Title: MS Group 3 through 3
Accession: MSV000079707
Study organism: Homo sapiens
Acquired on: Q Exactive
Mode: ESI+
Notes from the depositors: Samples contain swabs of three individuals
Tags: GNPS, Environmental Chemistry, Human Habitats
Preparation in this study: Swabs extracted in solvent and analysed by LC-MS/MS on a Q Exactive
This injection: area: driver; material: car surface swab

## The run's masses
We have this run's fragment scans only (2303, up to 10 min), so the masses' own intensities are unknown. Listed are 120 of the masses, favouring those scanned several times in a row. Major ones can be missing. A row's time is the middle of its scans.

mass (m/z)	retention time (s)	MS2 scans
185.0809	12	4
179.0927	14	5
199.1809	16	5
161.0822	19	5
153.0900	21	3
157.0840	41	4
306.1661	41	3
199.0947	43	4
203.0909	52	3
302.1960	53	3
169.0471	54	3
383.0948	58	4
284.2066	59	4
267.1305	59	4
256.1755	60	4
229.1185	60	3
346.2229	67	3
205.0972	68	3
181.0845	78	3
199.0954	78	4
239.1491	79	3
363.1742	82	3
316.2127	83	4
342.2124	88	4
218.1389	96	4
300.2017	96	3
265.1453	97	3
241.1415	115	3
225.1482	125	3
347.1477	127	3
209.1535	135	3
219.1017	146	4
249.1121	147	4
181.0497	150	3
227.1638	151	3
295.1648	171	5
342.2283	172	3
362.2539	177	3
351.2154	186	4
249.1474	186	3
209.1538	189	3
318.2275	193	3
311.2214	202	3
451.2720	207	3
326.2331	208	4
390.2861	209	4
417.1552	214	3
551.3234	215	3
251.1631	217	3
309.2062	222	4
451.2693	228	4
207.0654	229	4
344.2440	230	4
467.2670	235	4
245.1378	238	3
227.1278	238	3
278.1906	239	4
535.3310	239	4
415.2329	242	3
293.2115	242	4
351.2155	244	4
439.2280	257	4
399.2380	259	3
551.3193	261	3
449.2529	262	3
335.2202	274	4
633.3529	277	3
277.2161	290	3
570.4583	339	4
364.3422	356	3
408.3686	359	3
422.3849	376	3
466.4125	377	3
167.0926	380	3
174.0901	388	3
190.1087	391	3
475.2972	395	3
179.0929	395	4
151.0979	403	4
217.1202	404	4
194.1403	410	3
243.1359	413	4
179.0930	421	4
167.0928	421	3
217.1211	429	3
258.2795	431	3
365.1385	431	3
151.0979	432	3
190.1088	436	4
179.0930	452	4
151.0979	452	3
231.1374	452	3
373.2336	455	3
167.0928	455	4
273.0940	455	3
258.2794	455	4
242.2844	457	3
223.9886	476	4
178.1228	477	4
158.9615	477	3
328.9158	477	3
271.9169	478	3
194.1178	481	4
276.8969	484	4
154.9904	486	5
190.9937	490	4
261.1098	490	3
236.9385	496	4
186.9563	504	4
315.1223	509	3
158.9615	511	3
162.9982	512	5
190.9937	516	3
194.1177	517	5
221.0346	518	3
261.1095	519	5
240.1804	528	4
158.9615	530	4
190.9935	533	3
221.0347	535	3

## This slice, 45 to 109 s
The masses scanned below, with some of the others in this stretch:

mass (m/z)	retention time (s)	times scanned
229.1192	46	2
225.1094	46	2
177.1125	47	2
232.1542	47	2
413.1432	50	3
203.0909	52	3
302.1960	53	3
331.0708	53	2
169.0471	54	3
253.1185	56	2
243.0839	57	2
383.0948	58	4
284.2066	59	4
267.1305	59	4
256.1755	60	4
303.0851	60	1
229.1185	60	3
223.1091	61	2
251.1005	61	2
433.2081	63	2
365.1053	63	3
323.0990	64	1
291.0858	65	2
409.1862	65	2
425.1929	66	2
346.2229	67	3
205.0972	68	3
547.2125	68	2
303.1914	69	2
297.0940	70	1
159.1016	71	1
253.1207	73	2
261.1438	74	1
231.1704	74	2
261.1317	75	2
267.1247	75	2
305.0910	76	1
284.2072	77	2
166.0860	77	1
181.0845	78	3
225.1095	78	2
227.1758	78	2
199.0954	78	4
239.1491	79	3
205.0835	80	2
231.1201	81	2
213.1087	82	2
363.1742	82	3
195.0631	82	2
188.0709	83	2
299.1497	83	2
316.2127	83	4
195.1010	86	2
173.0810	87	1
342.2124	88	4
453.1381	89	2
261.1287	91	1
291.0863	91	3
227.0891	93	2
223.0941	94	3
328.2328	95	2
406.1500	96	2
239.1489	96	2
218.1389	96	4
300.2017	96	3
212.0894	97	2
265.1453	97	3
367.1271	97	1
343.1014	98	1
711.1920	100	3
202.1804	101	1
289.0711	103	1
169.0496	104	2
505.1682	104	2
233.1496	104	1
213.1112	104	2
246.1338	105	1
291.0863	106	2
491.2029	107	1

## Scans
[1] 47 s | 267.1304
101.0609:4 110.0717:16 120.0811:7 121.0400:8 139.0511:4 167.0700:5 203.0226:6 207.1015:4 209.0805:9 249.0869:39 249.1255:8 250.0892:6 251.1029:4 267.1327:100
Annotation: No annotation.

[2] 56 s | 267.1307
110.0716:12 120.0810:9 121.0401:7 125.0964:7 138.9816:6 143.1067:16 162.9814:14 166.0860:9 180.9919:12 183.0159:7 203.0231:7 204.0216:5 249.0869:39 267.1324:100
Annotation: Unknown.

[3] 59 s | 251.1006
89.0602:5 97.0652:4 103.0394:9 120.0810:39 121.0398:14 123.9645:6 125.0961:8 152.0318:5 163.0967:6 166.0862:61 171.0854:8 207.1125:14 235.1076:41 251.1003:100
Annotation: Ion C10H16N2NaO4+, likely [M+Na]+ of C10H16N2O4; structure open. This scan alone may not settle the call.
Candidates for C10H16N2O4 [M+Na]+, with the chance of each:
  Pyroglutamylvaline, CC(C)C(NC(=O)C1CCC(=O)N1)C(=O)O 23%
  not listed 77%
Annotated peaks:
  m/z 251.1003 C10H16N2NaO4+ (precursor)
  m/z 166.0862 C9H12NO2+ (loss of CH4NNaO2)
  m/z 163.0967 C7H15O4+ (loss of C3HN2Na)
  m/z 152.0318 C5H7NNaO3+ (loss of C5H9NO)
  m/z 121.0398 C6H5N2O+
  m/z 120.0810 C8H10N+
  m/z 103.0394 C4H7O3+
  m/z 97.0652 C6H9O+
  m/z 89.0602 C4H9O2+

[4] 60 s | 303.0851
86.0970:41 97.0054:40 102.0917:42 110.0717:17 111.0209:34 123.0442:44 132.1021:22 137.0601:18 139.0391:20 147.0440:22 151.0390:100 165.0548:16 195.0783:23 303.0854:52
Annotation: Low-mass fragments fit 102.0917 C5H12NO+, 86.0970 C5H12N+.

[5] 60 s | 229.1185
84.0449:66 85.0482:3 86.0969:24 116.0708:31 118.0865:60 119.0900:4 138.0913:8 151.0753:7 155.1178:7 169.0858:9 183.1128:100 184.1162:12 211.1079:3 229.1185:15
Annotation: Appears at about the same time as scan 3, and the two masses fit one molecule, C10H16N2O4, as [M+Na]+ there and [M+H]+ here. Level 3: C10H16N2O4 | [M+H]+ | Pyroglutamylvaline or isomer | O=C(NC(C(=O)O)C(C)C)C1CCC(=O)N1.
Annotated peaks:
  m/z 229.1185 C10H17N2O4+ (precursor)
  m/z 211.1079 C10H15N2O3+ (loss of H2O)
  m/z 183.1128 C9H15N2O2+ (loss of CH2O2)
  m/z 155.1178 C8H15N2O+ (loss of C2H2O3)
  m/z 138.0913 C8H12NO+ (loss of C2H5NO3)
  m/z 118.0865 C5H12NO2+
  m/z 116.0708 C5H10NO2+
  m/z 86.0969 C5H12N+
  m/z 84.0449 C4H6NO+

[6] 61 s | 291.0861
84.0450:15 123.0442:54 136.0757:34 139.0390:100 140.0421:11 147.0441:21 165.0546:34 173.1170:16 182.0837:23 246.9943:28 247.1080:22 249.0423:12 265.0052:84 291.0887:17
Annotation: Low-mass fragments fit 84.0450 C4H6NO+.

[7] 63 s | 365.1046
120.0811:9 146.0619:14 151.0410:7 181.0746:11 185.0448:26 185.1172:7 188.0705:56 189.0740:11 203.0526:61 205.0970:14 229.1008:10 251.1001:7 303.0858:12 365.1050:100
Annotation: Neutral losses: C6H10O5 to 203.0526. Low-mass fragments fit 120.0811 C8H10N+.

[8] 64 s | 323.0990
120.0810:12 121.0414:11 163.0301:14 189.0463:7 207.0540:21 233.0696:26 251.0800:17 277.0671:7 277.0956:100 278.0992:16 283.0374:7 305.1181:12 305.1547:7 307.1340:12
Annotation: Reads as metal adduct ion.

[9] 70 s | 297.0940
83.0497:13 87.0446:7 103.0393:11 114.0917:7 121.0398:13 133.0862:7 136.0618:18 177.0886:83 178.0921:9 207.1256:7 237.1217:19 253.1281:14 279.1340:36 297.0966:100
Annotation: Low-mass fragments fit 133.0862 C6H13O3+, 103.0393 C4H7O3+, 87.0446 C4H7O2+, 83.0497 C5H7O+.

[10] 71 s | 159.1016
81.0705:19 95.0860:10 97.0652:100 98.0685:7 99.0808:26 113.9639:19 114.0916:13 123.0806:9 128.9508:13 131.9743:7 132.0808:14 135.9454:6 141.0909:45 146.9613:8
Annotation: Ion C8H15O3+, likely [M+H]+ of C8H14O3; structure open.
Annotated peaks:
  m/z 141.0909 C8H13O2+ (loss of H2O)
  m/z 99.0808 C6H11O+ (loss of C2H4O2)
  m/z 97.0652 C6H9O+ (loss of C2H6O2)
  m/z 95.0860 C7H11+ (loss of CH2O2 + H2O)
  m/z 81.0705 C6H9+ (loss of C2H6O3)

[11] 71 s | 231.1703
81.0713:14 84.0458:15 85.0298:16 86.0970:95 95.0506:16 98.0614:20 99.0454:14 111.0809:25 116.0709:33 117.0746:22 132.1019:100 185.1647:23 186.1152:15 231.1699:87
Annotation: Ion C11H23N2O3+, likely [M+H]+ of C11H22N2O3; structure open. Class: Carboxylic acids and derivatives.
Annotated peaks:
  m/z 231.1699 C11H23N2O3+ (precursor)
  m/z 185.1647 C10H21N2O+ (loss of CH2O2)
  m/z 132.1019 C6H14NO2+ (loss of C5H9NO)
  m/z 116.0709 C5H10NO2+
  m/z 111.0809 C7H11O+
  m/z 86.0970 C5H12N+

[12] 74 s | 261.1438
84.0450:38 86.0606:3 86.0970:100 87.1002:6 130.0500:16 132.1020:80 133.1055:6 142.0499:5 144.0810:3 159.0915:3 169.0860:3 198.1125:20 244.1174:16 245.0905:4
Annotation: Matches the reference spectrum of gamma-Glutamylleucine. Formula C11H20N2O5, ion [M+H]+, structure CC(C)CC(N=C(O)CCC(N)C(=O)O)C(=O)O. Isomers are not excluded.
Annotated peaks:
  m/z 244.1174 C11H18NO5+ (loss of NH3)
  m/z 198.1125 C10H16NO3+ (loss of CH5NO2)
  m/z 169.0860 C9H13O3+ (loss of C2H8N2O2)
  m/z 142.0499 C6H8NO3+
  m/z 132.1020 C6H14NO2+
  m/z 130.0500 C5H8NO3+
  m/z 86.0970 C5H12N+
  m/z 86.0606 C4H8NO+
  m/z 84.0450 C4H6NO+

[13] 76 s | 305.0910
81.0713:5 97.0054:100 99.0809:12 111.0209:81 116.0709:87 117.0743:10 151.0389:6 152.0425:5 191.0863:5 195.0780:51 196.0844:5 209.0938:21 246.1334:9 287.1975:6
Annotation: Low-mass fragments fit 116.0709 C5H10NO2+, 99.0809 C6H11O+.

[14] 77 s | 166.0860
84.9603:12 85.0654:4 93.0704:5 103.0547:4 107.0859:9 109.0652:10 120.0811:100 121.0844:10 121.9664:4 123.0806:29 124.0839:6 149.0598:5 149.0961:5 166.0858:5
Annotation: Ion C9H12NO2+, likely [M+H]+ of C9H11NO2; structure open.
Candidates for C9H11NO2 [M+H]+, with the chance of each:
  Phenylalanine, NC(Cc1ccccc1)C(=O)O 22%
  not listed 78%
Annotated peaks:
  m/z 166.0858 C9H12NO2+ (precursor)
  m/z 149.0598 C9H9O2+ (loss of NH3)
  m/z 120.0811 C8H10N+ (loss of CH2O2)
  m/z 109.0652 C7H9O+ (loss of C2H3NO)
  m/z 107.0859 C8H11+ (loss of CHNO2)
  m/z 93.0704 C7H9+ (loss of C2H3NO2)
  m/z 85.0654 C5H9O+ (loss of C4H3NO)

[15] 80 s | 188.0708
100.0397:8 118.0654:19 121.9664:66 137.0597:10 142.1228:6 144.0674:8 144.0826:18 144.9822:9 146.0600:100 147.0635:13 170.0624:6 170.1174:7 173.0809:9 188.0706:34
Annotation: Ion formula C11H10NO2+; adduct and structure open.
Annotated peaks:
  m/z 188.0706 C11H10NO2+ (precursor)
  m/z 146.0600 C9H8NO+ (loss of C2H2O)
  m/z 118.0654 C8H8N+ (loss of C3H2O2)
  m/z 100.0397 C4H6NO2+ (loss of C7H4)

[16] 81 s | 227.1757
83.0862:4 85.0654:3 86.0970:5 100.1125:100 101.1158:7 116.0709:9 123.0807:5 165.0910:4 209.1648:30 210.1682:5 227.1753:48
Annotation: Ion formula C12H23N2O2+; adduct and structure open.
Annotated peaks:
  m/z 227.1753 C12H23N2O2+ (precursor)
  m/z 209.1648 C12H21N2O+ (loss of H2O)
  m/z 116.0709 C5H10NO2+
  m/z 100.1125 C6H14N+
  m/z 86.0970 C5H12N+
  m/z 83.0862 C6H11+

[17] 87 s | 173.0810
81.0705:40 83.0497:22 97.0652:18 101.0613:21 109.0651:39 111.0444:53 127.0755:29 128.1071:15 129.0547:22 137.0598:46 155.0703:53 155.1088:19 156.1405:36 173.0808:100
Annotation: Ion formula C8H13O4+; adduct and structure open.
Annotated peaks:
  m/z 173.0808 C8H13O4+ (precursor)
  m/z 155.0703 C8H11O3+ (loss of H2O)
  m/z 137.0598 C8H9O2+ (loss of 2 H2O)
  m/z 129.0547 C6H9O3+ (loss of C2H4O)
  m/z 127.0755 C7H11O2+ (loss of CH2O2)
  m/z 111.0444 C6H7O2+ (loss of C2H6O2)
  m/z 109.0651 C7H9O+ (loss of CH2O2 + H2O)
  m/z 97.0652 C6H9O+ (loss of C2H4O3)
  m/z 83.0497 C5H7O+ (loss of C3H6O3)
  m/z 81.0705 C6H9+ (loss of C2H4O4)

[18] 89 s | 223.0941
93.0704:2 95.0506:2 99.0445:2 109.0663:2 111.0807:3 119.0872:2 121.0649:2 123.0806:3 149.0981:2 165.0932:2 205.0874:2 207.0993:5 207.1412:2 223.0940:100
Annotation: Low-mass fragments fit 111.0807 C7H11O+, 99.0445 C5H7O2+, 93.0704 C7H9+.

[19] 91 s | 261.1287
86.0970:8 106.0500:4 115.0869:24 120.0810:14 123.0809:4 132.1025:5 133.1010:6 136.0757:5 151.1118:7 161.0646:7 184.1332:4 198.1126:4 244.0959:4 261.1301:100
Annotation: Low-mass fragments fit 133.1010 C10H13+, 132.1025 C6H14NO2+, 115.0869 C5H11N2O+, 106.0500 C3H8NO3+, 86.0970 C5H12N+.

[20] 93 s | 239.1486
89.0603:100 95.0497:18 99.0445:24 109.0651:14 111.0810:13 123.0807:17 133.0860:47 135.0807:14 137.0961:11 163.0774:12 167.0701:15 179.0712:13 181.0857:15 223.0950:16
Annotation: Tentative composition C10H23O6+.
Candidates for C10H22O6 [M+H]+, with the chance of each:
  pentaethylene glycol, OCCOCCOCCOCCOCCO 43%
  not listed 57%
Annotated peaks:
  m/z 137.0961 C9H13O+
  m/z 135.0807 C9H11O+
  m/z 133.0860 C6H13O3+
  m/z 111.0810 C7H11O+
  m/z 109.0651 C7H9O+
  m/z 99.0445 C5H7O2+
  m/z 95.0497 C6H7O+
  m/z 89.0603 C4H9O2+

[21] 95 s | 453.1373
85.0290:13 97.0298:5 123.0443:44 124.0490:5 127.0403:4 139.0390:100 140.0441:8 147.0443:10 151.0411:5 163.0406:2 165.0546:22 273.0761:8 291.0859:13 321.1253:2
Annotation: Ion C21H25O11+, likely [M+H]+ of C21H24O11; structure open. Class: Flavonoids.
Candidates for C21H24O11 [M+H]+, with the chance of each:
  Catechin 7-O-glucopyranoside, OCC1OC(Oc2cc(O)c3c(c2)OC(c2ccc(O)c(O)c2)C(O)C3)C(O)C(O)C1O 50%
  Catechin-5-O-glucoside, OCC1OC(Oc2cc(O)cc3c2CC(O)C(c2ccc(O)c(O)c2)O3)C(O)C(O)C1O 17%
  Catechin 4'-O-glucopyranoside, OCC1OC(Oc2ccc(C3Oc4cc(O)cc(O)c4CC3O)cc2O)C(O)C(O)C1O 7%
  Catechin 3'-glucoside, OCC1OC(Oc2cc(C3Oc4cc(O)cc(O)c4CC3O)ccc2O)C(O)C(O)C1O 5%
  not listed 21%
Annotated peaks:
  m/z 291.0859 C15H15O6+
  m/z 273.0761 C15H13O5+
  m/z 165.0546 C9H9O3+
  m/z 147.0443 C9H7O2+
  m/z 139.0390 C7H7O3+
  m/z 123.0443 C7H7O2+
  m/z 85.0290 C4H5O2+

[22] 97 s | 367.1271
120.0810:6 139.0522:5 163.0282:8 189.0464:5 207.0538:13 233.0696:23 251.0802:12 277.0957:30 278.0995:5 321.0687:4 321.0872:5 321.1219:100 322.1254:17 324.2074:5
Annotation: Neutral losses: CH2O2 to 321.1219. Low-mass fragments fit 120.0810 C8H10N+.

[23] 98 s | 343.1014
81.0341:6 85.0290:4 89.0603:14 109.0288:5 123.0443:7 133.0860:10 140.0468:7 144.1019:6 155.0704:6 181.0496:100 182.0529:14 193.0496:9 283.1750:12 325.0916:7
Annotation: Ion formula C15H19O9+; adduct and structure open.
Annotated peaks:
  m/z 325.0916 C15H17O8+ (loss of H2O)
  m/z 193.0496 C10H9O4+
  m/z 181.0496 C9H9O4+
  m/z 155.0704 C8H11O3+
  m/z 133.0860 C6H13O3+
  m/z 123.0443 C7H7O2+
  m/z 109.0288 C6H5O2+
  m/z 89.0603 C4H9O2+
  m/z 85.0290 C4H5O2+
  m/z 81.0341 C5H5O+

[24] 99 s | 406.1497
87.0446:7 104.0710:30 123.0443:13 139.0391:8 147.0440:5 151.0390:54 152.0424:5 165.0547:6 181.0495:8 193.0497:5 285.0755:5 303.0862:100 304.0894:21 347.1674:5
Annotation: Ion C20H24NO8+, likely [M+H]+ of C20H23NO8; structure open.
Candidates for C20H23NO8 [M+H]+, with the chance of each:
  O=C(O)CCCNCc1c(O)cc(O)c2c1OC(c1ccc(O)c(O)c1)C(O)C2 (in silico) 20%
  not listed 80%
Annotated peaks:
  m/z 303.0862 C16H15O6+
  m/z 285.0755 C16H13O5+
  m/z 193.0497 C10H9O4+
  m/z 181.0495 C9H9O4+
  m/z 165.0547 C9H9O3+
  m/z 151.0390 C8H7O3+
  m/z 147.0440 C9H7O2+
  m/z 139.0391 C7H7O3+
  m/z 123.0443 C7H7O2+
  m/z 104.0710 C4H10NO2+
  m/z 87.0446 C4H7O2+

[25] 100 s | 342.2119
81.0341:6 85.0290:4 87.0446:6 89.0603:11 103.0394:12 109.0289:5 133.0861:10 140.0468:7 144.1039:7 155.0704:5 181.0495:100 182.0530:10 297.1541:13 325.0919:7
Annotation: Tentative composition C14H32NO8+.
Annotated peaks:
  m/z 297.1541 C12H25O8+ (loss of C2H7N)
  m/z 181.0495 C9H9O4+
  m/z 155.0704 C8H11O3+
  m/z 133.0861 C6H13O3+
  m/z 109.0289 C6H5O2+
  m/z 103.0394 C4H7O3+
  m/z 89.0603 C4H9O2+
  m/z 87.0446 C4H7O2+
  m/z 85.0290 C4H5O2+
  m/z 81.0341 C5H5O+

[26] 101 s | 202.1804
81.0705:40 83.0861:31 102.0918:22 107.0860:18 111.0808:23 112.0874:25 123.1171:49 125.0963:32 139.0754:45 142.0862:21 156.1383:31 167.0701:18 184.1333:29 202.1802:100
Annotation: Ion formula C11H24NO2+; adduct and structure open.
Annotated peaks:
  m/z 202.1802 C11H24NO2+ (precursor)
  m/z 156.1383 C9H18NO+ (loss of C2H6O)
  m/z 123.1171 C9H15+
  m/z 111.0808 C7H11O+
  m/z 107.0860 C8H11+
  m/z 83.0861 C6H11+
  m/z 81.0705 C6H9+

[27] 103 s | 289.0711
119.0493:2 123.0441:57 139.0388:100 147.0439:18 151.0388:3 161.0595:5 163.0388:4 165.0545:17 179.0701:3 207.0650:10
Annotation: Ion formula C15H13O6+; adduct and structure open. Class: Flavonoids.
Annotated peaks:
  m/z 207.0650 C11H11O4+ (loss of C4H2O2)
  m/z 165.0545 C9H9O3+
  m/z 161.0595 C10H9O2+
  m/z 147.0439 C9H7O2+
  m/z 139.0388 C7H7O3+
  m/z 123.0441 C7H7O2+

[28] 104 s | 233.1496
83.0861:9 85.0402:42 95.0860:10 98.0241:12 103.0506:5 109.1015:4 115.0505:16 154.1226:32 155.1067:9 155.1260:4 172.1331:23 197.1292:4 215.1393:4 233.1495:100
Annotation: Ion formula C10H21N2O4+; adduct and structure open.
Annotated peaks:
  m/z 233.1495 C10H21N2O4+ (precursor)
  m/z 215.1393 C10H19N2O3+ (loss of H2O)
  m/z 197.1292 C10H17N2O2+ (loss of 2 H2O)
  m/z 172.1331 C9H18NO2+ (loss of CH3NO2)
  m/z 155.1067 C9H15O2+ (loss of CH6N2O2)
  m/z 154.1226 C9H16NO+ (loss of CH5NO3)
  m/z 115.0505 C4H7N2O2+
  m/z 109.1015 C8H13+
  m/z 103.0506 C3H7N2O2+
  m/z 98.0241 C4H4NO2+
  m/z 95.0860 C7H11+
  m/z 85.0402 C3H5N2O+
  m/z 83.0861 C6H11+

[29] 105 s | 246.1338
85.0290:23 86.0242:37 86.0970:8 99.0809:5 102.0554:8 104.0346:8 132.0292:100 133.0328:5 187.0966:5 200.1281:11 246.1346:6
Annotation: Ion C11H20NO5+, likely [M+H]+ of C11H19NO5; structure open.
Candidates for C11H19NO5 [M+H]+, with the chance of each:
  CCCCCC(=O)CC(NCC(=O)O)C(=O)O (in silico) 20%
  not listed 80%
Annotated peaks:
  m/z 246.1346 C11H20NO5+ (precursor)
  m/z 200.1281 C10H18NO3+ (loss of CH2O2)
  m/z 187.0966 C9H15O4+ (loss of C2H5NO)
  m/z 132.0292 C4H6NO4+
  m/z 104.0346 C3H6NO3+
  m/z 102.0554 C4H8NO2+
  m/z 99.0809 C6H11O+
  m/z 86.0970 C5H12N+
  m/z 86.0242 C3H4NO2+
  m/z 85.0290 C4H5O2+

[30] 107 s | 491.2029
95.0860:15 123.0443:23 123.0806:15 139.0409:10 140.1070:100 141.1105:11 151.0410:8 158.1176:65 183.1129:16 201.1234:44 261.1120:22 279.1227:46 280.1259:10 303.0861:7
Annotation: Ion C24H31N2O9+, likely [M+H]+ of C24H30N2O9; structure open.
Annotated peaks:
  m/z 303.0861 C16H15O6+
  m/z 279.1227 C15H19O5+
  m/z 261.1120 C15H17O4+
  m/z 201.1234 C9H17N2O3+
  m/z 183.1129 C9H15N2O2+
  m/z 158.1176 C8H16NO2+
  m/z 140.1070 C8H14NO+
  m/z 123.0443 C7H7O2+
  m/z 95.0860 C7H11+

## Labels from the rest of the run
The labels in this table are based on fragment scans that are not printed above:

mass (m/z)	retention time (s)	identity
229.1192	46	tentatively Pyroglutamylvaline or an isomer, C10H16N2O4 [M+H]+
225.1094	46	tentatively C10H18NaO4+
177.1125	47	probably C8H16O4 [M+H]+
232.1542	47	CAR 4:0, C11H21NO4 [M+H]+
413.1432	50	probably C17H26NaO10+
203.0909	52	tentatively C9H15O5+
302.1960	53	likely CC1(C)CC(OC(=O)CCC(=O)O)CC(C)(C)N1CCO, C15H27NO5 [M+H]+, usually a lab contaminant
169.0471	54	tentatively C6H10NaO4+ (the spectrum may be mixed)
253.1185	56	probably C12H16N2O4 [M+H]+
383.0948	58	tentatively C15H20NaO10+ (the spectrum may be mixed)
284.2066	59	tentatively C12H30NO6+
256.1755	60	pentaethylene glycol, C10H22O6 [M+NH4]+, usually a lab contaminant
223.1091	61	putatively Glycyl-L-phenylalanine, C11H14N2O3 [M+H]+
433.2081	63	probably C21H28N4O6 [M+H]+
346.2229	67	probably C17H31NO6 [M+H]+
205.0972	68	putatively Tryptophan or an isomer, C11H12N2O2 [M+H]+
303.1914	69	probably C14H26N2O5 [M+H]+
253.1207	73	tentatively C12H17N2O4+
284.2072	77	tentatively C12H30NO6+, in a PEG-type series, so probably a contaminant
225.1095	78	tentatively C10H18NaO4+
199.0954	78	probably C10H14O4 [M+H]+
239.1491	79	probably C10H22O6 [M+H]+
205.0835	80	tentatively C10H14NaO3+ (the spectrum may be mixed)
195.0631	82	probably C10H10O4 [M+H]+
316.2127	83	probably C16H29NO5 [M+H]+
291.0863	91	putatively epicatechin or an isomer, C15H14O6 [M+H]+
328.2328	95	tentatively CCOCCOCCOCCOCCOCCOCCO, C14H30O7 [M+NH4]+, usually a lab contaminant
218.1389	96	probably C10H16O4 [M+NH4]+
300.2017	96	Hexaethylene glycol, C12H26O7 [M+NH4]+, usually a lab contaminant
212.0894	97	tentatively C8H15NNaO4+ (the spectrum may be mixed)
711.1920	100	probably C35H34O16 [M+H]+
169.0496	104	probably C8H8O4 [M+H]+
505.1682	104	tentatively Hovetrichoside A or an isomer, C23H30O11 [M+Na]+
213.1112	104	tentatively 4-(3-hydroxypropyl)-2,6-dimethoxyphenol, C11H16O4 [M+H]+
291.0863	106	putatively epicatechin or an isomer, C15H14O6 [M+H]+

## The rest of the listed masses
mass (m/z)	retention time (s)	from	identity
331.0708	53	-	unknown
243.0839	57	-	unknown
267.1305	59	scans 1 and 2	unknown
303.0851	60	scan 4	unknown
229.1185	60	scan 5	tentatively Pyroglutamylvaline or an isomer, C10H16N2O4 [M+H]+
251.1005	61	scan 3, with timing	probably [M+Na]+ of the molecule that gives 229.1185 (tentatively Pyroglutamylvaline or an isomer)
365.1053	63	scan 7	unknown
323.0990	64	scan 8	probably a metal adduct ion
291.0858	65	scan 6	unknown
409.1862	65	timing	probably [2M+H]+ of the molecule that gives 205.0972 (putatively Tryptophan or an isomer)
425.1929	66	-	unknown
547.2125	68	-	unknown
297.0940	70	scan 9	unknown
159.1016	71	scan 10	probably C8H14O3 [M+H]+
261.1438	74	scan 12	putatively gamma-Glutamylleucine or an isomer, C11H20N2O5 [M+H]+
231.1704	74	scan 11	probably C11H22N2O3 [M+H]+
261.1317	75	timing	probably [M+Na]+ of the molecule that gives 239.1491 (C10H22O6)
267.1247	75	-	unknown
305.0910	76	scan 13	unknown
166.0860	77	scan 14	probably C9H11NO2 [M+H]+
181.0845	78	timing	probably [M+H-H2O]+ of the molecule that gives 199.0954 (C10H14O4)
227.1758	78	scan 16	C12H23N2O2+
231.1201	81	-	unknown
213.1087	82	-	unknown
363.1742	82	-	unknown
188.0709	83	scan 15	C11H10NO2+
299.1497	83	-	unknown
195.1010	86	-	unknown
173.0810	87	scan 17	C8H13O4+
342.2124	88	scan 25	tentatively C14H32NO8+
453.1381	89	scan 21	probably C21H24O11 [M+H]+
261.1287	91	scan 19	unknown
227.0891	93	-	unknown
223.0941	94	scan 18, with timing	probably [M+Na]+ of the molecule that gives 218.1389 (C10H16O4)
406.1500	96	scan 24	probably C20H23NO8 [M+H]+
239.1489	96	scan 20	tentatively C10H23O6+
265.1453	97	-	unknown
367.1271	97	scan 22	unknown
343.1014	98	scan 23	C15H19O9+
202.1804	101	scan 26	C11H24NO2+
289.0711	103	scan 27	C15H13O6+
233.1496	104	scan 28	C10H21N2O4+
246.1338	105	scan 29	probably C11H19NO5 [M+H]+
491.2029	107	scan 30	probably C24H30N2O9 [M+H]+

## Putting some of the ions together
- At 60 s, 2 masses probably come from one molecule, tentatively Pyroglutamylvaline or an isomer (C10H16N2O4): 229.1185 [M+H]+ and 251.1005 [M+Na]+.
- At 68 s, 2 masses probably come from one molecule, putatively Tryptophan or an isomer (C11H12N2O2): 205.0972 [M+H]+ and 409.1862 [2M+H]+.
- At 78 s, 2 masses probably come from one molecule, C10H14O4: 199.0954 [M+H]+ and 181.0845 [M+H-H2O]+.
- At 79 s, 2 masses probably come from one molecule, C10H22O6: 239.1491 [M+H]+ and 261.1317 [M+Na]+.
- At 96 s, 2 masses probably come from one molecule, C10H16O4: 218.1389 [M+NH4]+ and 223.0941 [M+Na]+.